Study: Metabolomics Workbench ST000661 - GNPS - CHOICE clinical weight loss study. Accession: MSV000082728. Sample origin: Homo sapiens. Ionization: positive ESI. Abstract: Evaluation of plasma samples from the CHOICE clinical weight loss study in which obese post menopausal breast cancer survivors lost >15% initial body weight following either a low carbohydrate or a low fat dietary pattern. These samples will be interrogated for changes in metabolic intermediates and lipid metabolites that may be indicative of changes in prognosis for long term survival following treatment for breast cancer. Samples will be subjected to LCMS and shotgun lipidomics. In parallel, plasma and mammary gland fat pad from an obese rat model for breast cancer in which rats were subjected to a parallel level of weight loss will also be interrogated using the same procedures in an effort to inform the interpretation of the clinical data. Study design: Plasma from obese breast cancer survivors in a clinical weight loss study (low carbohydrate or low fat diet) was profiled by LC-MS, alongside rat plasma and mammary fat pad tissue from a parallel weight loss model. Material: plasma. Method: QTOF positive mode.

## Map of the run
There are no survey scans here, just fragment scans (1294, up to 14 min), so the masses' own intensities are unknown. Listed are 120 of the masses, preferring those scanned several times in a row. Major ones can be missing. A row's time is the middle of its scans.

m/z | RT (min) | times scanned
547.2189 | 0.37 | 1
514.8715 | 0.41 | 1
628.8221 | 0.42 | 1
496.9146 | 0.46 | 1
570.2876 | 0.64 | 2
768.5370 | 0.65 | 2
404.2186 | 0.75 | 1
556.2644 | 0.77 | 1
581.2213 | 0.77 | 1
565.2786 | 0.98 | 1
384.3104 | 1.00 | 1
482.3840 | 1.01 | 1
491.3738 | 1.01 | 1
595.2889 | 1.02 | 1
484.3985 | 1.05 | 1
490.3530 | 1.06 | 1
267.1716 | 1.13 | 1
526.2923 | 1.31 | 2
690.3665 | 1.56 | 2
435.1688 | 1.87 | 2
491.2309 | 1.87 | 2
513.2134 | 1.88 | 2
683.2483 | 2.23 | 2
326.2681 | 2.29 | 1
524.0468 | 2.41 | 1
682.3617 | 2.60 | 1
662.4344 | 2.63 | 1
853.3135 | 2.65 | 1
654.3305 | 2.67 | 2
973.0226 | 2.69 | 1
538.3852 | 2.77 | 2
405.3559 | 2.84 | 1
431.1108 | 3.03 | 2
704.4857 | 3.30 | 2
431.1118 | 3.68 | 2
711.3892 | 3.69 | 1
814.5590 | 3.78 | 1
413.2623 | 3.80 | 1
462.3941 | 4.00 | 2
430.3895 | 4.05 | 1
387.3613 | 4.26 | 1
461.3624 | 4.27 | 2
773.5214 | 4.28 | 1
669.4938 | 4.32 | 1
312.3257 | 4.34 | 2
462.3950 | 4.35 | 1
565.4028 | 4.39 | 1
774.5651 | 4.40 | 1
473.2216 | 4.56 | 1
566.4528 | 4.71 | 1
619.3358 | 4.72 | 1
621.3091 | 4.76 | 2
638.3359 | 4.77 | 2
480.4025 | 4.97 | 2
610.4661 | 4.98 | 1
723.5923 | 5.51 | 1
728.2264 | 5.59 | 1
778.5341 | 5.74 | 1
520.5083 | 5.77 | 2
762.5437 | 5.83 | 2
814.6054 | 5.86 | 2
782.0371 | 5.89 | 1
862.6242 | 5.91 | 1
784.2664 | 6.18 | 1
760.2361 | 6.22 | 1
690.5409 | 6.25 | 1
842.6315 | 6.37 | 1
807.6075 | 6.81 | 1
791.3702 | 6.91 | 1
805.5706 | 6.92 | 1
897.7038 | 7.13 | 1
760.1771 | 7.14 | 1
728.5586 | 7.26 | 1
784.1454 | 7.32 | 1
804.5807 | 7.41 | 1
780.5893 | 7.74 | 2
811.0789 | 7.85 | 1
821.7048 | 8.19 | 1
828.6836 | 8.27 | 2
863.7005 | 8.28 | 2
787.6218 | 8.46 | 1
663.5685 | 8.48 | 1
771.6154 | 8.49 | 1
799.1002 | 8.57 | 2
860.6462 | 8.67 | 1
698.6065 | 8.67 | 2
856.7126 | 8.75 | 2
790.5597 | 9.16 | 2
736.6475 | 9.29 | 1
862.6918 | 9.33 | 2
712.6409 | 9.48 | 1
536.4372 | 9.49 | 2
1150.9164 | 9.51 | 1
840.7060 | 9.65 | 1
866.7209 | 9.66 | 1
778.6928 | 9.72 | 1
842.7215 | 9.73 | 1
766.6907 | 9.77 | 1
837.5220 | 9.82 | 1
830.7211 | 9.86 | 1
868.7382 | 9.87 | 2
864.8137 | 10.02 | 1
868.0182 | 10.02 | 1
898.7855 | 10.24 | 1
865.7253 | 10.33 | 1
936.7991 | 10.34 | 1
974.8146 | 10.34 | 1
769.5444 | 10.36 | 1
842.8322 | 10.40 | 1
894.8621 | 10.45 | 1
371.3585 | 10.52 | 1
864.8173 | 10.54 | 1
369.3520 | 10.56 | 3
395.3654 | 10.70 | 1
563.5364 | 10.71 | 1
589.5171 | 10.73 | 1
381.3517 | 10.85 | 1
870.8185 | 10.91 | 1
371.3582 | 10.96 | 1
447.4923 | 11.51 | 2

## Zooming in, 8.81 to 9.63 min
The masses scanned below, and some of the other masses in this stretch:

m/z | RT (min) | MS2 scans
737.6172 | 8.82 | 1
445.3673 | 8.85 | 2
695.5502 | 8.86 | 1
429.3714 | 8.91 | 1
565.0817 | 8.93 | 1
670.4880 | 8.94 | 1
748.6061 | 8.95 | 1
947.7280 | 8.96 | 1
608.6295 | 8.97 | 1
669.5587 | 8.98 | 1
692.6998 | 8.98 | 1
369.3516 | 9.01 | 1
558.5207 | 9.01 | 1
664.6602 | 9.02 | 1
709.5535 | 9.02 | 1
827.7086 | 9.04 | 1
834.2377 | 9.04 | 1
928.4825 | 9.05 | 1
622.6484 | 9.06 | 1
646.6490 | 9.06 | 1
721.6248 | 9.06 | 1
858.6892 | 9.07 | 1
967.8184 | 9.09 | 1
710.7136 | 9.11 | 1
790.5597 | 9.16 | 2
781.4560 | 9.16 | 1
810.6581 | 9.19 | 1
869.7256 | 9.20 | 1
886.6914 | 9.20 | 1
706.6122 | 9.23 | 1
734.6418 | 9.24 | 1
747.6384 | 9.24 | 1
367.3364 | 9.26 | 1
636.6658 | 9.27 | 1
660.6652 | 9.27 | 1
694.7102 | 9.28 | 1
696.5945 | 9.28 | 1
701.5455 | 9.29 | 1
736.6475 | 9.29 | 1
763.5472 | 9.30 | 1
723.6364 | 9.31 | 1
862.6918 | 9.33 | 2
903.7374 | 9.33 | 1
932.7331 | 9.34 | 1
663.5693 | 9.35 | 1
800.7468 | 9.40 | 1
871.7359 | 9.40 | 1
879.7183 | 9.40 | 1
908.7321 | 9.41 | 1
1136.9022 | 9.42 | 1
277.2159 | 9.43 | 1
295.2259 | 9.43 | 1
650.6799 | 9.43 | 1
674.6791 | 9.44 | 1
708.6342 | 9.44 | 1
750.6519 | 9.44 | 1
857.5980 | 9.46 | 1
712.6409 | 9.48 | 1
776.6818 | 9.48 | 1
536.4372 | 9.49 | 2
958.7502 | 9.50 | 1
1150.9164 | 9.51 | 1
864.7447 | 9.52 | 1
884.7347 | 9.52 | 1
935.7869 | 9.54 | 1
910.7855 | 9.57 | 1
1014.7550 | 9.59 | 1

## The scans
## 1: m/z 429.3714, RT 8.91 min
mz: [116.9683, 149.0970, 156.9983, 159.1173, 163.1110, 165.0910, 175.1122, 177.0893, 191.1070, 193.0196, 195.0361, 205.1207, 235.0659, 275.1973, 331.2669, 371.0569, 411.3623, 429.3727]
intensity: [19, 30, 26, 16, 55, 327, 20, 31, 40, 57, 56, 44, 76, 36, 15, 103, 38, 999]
Ion C29H49O2+, likely [M+H]+ of C29H48O2; structure open. Confidence 0.80. Likely class: Prenol lipids.
Structure candidates for C29H48O2 [M+H]+, most likely first:
  Cc1c(C)c2c(c(C)c1O)CCC(C)(C=CCC(C)CCCC(C)CCCC(C)C)O2 (0.25)
  C=C(C)C(CCC(C)CCCC(C)C)CCC1(C)CCc2c(C)c(O)c(C)c(C)c2O1 (0.03)
  other (0.72)
Peak formulas, by exact mass:
  429.3727: precursor
  411.3623: C29H47O+ (H2O lost)
  191.1070: C12H15O2+
  175.1122: C12H15O+
  165.0910: C10H13O2+
  163.1110: C11H15O+
  159.1173: C12H15+
  149.0970: C10H13O+

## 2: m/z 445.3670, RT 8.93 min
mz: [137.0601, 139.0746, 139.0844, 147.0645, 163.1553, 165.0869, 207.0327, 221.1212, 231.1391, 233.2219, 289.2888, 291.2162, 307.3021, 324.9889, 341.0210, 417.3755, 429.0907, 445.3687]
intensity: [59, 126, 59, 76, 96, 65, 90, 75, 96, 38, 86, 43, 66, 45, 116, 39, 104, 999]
Ion formula C29H49O3+; adduct and structure open. This scan alone may not settle the call.

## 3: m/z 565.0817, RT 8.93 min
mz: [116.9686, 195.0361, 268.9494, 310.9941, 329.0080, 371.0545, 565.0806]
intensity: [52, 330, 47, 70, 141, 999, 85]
Ranked ion formulas (unconfirmed): C16H27N2O16P2+ 0.58. If right, neutral C16H26N2O16P2, [M+H]+.

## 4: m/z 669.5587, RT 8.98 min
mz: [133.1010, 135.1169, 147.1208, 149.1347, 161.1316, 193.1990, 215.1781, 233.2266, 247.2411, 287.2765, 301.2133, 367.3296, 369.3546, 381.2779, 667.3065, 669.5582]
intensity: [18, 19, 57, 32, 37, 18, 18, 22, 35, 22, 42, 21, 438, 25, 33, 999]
Tentative composition C47H73O2+. This scan alone may not settle the call.

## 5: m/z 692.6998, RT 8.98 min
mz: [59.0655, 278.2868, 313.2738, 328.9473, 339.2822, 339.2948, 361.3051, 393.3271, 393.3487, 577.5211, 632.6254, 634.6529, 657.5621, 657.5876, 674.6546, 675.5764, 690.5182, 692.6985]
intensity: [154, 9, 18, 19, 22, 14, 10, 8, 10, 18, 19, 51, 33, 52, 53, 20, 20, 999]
Likely inorganic or metal-containing ion. This scan alone may not settle the call. Confidence 0.78.

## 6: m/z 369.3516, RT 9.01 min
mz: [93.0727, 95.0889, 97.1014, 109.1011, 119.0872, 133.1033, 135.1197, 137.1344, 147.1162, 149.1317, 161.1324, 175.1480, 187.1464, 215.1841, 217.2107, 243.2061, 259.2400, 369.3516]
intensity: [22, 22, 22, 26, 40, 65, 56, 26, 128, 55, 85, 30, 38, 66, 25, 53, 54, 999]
Ion formula C27H45+; adduct and structure open. Possibly formed in the source.

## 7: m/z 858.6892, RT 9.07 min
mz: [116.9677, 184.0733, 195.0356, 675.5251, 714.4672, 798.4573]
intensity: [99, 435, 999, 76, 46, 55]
Ion C49H97NO8P+, likely [M+H]+ of C49H96NO8P; structure open. This scan alone may not settle the call. Confidence 0.71.
Peak formulas, by exact mass:
  184.0733: C5H15NO4P+

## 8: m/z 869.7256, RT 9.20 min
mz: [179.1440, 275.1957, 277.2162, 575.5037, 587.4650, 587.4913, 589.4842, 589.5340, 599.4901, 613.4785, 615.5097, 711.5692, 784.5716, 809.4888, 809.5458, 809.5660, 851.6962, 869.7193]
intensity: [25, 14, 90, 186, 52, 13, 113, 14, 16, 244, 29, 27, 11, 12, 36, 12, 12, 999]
Ion formula C55H97O7+; adduct and structure open. Confidence 0.98.
Peak formulas, by exact mass:
  869.7193: precursor
  599.4901: C35H67O7+
  589.5340: C42H69O+
  589.4842: C37H65O5+
  587.4913: C34H67O7+
  575.5037: C37H67O4+
  277.2162: C18H29O2+
  179.1440: C12H19O+

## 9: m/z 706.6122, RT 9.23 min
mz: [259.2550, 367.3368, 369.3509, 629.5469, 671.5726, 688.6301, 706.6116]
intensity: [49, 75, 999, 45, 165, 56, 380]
[M+NH4]+ of CE 20:4;O, C47H76O3. This scan alone may not settle the call. Confidence 0.91.
Peak formulas, by exact mass:
  706.6116: precursor
  369.3509: C27H45+
  367.3368: C27H43+

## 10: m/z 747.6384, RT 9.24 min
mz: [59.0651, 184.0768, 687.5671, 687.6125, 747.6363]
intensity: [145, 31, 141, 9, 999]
Tentative composition C42H88N2O6P+. This scan alone may not settle the call. Confidence 0.79.
Peak formulas, by exact mass:
  747.6363: precursor
  687.5671: C40H80O6P+ (C2H8N2 lost)
  184.0768: C12H10NO+

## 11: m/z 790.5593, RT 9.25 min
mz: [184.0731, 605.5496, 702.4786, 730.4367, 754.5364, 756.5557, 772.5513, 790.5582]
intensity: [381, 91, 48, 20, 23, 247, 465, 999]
Tentative composition C42H81NO10P+. Confidence 0.69.
Peak formulas, by exact mass:
  790.5582: precursor
  772.5513: C42H79NO9P+ (H2O lost)
  754.5364: C42H77NO8P+ (2 H2O lost)
  605.5496: C39H73O4+ (C3H8NO6P lost)
  184.0731: C5H15NO4P+

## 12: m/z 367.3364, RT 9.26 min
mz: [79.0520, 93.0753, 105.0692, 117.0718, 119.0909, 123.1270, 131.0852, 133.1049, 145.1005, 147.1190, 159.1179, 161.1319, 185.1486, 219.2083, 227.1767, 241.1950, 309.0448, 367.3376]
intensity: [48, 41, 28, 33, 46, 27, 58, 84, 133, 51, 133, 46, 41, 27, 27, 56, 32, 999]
Ion formula C27H43+; adduct and structure open.

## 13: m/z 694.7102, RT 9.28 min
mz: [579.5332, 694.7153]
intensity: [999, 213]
Likely inorganic or metal-containing ion. Confidence 0.80.

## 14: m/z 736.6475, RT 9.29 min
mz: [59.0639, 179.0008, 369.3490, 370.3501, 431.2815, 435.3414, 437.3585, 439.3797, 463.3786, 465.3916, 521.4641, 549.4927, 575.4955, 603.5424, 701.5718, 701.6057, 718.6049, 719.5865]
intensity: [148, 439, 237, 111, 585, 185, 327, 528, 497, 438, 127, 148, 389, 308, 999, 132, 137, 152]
Tentative composition C45H86NO6+.

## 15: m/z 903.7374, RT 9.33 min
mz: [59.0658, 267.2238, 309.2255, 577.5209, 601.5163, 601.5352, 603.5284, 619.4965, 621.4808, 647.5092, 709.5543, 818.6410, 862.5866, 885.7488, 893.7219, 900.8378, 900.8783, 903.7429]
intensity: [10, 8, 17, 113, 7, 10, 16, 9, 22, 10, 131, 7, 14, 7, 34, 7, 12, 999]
Tentative composition C57H100NaO6+. Another ion of the same compound would help confirm this.

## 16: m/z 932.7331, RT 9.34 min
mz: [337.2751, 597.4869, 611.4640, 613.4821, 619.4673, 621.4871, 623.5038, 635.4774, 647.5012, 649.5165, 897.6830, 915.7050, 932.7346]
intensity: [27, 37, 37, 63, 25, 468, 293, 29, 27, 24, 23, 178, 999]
Tentative composition C59H98NO7+. Confidence 0.59.
Peak formulas, by exact mass:
  932.7346: precursor
  915.7050: C59H95O7+ (NH3 lost)
  623.5038: C41H67O4+
  621.4871: C41H65O4+
  613.4821: C39H65O5+
  597.4869: C39H65O4+
  337.2751: C21H37O3+

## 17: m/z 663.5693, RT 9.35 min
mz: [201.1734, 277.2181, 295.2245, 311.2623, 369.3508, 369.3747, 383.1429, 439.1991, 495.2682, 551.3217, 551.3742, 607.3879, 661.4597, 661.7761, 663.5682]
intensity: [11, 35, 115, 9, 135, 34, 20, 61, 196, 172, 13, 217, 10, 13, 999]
Tentative composition C45H75O3+. Another ion of the same compound would help confirm this.

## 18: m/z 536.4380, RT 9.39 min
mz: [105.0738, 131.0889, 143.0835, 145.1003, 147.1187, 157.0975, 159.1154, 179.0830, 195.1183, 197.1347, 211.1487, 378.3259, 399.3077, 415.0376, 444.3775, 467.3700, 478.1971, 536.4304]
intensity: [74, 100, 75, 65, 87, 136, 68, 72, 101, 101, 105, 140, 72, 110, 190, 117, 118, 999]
By mass alone: 157.0975 C7H13N2O2+.

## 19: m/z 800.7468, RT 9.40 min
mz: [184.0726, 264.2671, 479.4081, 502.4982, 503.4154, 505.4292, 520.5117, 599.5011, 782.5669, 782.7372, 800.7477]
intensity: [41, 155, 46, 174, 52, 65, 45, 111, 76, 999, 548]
Ion C52H98NO4+, likely [M+H]+ of C52H97NO4; structure open. Confidence 0.89.
Structure candidates for C52H97NO4 [M+H]+, most likely first:
  CCCCCC=CCC=CCCCCCCCC(=O)OCC(NC(=O)CCCCCCCCCCCCCCC)C(O)C=CCCCCCCCCCCCCC (in silico) (0.18)
  other (0.82)
Peak formulas, by exact mass:
  800.7477: precursor
  782.7372: C52H96NO3+ (H2O lost)
  520.5117: C34H66NO2+
  502.4982: C34H64NO+
  479.4081: C30H55O4+

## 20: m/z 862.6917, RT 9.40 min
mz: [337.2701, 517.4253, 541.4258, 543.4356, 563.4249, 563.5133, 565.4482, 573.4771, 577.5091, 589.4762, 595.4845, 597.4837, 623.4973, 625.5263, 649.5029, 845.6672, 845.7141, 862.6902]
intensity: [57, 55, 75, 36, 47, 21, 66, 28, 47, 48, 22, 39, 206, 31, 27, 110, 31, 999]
Tentative composition C55H92NO6+.

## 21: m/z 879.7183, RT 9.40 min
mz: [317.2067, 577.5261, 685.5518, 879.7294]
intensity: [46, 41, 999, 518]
Tentative composition C55H95N2O6+. Another ion of the same compound would help confirm this. Confidence 0.68.
Peak formulas, by exact mass:
  879.7294: precursor
  685.5518: C42H73N2O5+ (C13H22O lost)
  317.2067: C15H29N2O5+

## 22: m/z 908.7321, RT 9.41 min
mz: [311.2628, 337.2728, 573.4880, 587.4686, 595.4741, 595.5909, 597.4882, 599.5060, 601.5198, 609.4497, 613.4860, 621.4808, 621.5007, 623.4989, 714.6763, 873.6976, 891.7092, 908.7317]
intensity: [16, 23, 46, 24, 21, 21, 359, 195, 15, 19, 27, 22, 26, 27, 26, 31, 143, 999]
Ion C57H98NO7+, likely [M+NH4]+ of C57H94O7; structure open. Confidence 0.95.
Peak formulas, by exact mass:
  908.7317: precursor
  891.7092: C57H95O7+ (NH3 lost)
  873.6976: C57H93O6+ (H2O + NH3 lost)
  714.6763: C47H88NO3+ (C10H10O4 lost)
  613.4860: C39H65O5+
  609.4497: C39H61O5+
  601.5198: C39H69O4+
  599.5060: C39H67O4+
  597.4882: C39H65O4+
  595.4741: C39H63O4+
  587.4686: C37H63O5+
  573.4880: C37H65O4+
  337.2728: C21H37O3+

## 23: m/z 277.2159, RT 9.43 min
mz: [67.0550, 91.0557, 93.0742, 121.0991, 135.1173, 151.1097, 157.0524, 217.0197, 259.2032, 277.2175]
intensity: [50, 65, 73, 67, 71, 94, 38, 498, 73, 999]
Tentative composition C18H29O2+.

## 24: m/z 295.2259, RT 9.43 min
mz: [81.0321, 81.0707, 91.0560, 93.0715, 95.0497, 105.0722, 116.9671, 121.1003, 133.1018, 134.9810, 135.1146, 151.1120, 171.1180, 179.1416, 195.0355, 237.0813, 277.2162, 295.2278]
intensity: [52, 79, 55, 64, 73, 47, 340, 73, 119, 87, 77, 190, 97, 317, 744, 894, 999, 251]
Tentative composition C18H31O3+. Another ion of the same compound would help confirm this.

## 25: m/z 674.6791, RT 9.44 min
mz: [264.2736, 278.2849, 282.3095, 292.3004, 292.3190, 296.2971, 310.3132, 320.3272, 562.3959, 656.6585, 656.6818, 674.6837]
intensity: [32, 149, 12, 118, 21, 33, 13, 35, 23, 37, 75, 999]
Likely the lipid Cer 45:1;O2 (C45H89NO3, [M+H-H2O]+). This scan alone may not settle the call. Confidence 0.82.
Peak formulas, by exact mass:
  674.6837: precursor
  292.3004: C20H38N+
  278.2849: C19H36N+

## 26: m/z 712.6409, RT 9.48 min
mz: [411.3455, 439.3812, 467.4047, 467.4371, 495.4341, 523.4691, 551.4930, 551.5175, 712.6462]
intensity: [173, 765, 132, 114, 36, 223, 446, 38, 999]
Ion formula C43H86NO6+; adduct and structure open. This scan alone may not settle the call.

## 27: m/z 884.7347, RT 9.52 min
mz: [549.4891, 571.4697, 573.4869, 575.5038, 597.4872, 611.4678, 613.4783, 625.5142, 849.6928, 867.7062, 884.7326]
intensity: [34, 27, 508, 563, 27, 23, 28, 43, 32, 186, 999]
Tentative composition C55H98NO7+.
Peak formulas, by exact mass:
  884.7326: precursor
  867.7062: C55H95O7+ (NH3 lost)
  611.4678: C39H63O5+
  597.4872: C39H65O4+
  575.5038: C37H67O4+
  573.4869: C37H65O4+
  549.4891: C35H65O4+

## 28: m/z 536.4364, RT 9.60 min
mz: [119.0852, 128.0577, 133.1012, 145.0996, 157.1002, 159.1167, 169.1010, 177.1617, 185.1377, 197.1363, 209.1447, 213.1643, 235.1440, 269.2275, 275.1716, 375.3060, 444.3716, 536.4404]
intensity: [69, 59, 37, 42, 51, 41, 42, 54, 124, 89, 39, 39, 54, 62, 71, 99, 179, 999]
By mass alone: 169.1010 C13H13+, 159.1167 C12H15+, 133.1012 C10H13+, 119.0852 C9H11+.

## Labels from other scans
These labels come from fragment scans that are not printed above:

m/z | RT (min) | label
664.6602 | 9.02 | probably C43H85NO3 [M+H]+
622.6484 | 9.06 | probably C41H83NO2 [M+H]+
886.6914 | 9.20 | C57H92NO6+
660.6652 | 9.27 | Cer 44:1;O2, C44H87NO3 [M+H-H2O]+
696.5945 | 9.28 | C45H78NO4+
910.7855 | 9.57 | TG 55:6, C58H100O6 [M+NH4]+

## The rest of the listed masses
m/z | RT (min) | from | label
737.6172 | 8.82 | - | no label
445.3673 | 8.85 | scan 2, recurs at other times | probably C29H49O3+ (perhaps background, or a peak's tail)
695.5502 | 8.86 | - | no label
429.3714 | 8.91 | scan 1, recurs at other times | probably C29H48O2 [M+H]+ (perhaps background, or a peak's tail)
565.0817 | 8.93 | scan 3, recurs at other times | no label (perhaps background, or a peak's tail)
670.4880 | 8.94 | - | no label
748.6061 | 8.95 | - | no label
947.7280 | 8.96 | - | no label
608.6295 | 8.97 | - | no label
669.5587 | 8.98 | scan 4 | tentatively C47H73O2+
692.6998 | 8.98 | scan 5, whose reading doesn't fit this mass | no label
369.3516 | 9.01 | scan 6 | probably C27H45+
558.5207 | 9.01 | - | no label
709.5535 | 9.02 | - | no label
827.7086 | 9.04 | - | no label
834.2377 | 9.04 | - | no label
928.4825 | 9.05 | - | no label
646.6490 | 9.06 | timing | probably [M+H-H2O]+ of the molecule that gives 664.6602 (C43H85NO3)
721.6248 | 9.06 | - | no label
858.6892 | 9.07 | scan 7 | probably C49H96NO8P [M+H]+
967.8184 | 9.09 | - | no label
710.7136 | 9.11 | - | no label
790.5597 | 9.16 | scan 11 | tentatively C42H81NO10P+
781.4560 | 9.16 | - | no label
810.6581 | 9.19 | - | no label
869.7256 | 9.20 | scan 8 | C55H97O7+
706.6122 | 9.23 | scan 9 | likely CE 20:4;O, C47H76O3 [M+NH4]+
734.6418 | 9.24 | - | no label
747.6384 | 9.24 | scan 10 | tentatively C42H88N2O6P+
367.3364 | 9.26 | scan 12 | probably C27H43+
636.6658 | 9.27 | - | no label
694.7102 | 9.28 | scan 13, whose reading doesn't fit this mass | no label
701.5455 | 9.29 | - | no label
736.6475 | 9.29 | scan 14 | tentatively C45H86NO6+
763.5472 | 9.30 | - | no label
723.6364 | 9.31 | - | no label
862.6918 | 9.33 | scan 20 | tentatively C55H92NO6+
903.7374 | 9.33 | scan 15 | tentatively C57H100NaO6+
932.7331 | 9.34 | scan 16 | tentatively C59H98NO7+
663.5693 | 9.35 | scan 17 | tentatively C45H75O3+
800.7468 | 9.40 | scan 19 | probably C52H97NO4 [M+H]+
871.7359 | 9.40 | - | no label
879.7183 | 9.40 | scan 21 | tentatively C55H95N2O6+
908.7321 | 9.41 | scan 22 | probably C57H94O7 [M+NH4]+
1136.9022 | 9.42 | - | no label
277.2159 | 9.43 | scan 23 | tentatively C18H29O2+
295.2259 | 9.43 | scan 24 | tentatively C18H31O3+
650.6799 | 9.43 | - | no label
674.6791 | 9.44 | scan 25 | likely Cer 45:1;O2, C45H89NO3 [M+H-H2O]+
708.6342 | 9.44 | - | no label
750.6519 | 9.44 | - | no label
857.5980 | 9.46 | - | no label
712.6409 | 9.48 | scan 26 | probably C43H86NO6+
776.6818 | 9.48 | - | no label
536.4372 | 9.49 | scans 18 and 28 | no label
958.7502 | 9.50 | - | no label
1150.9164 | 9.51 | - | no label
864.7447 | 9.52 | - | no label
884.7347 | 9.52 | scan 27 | tentatively C55H98NO7+
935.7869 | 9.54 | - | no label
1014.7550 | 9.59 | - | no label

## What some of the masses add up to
- At 9.02 min, 2 masses probably come from one molecule, C43H85NO3: 664.6602 [M+H]+ and 646.6490 [M+H-H2O]+.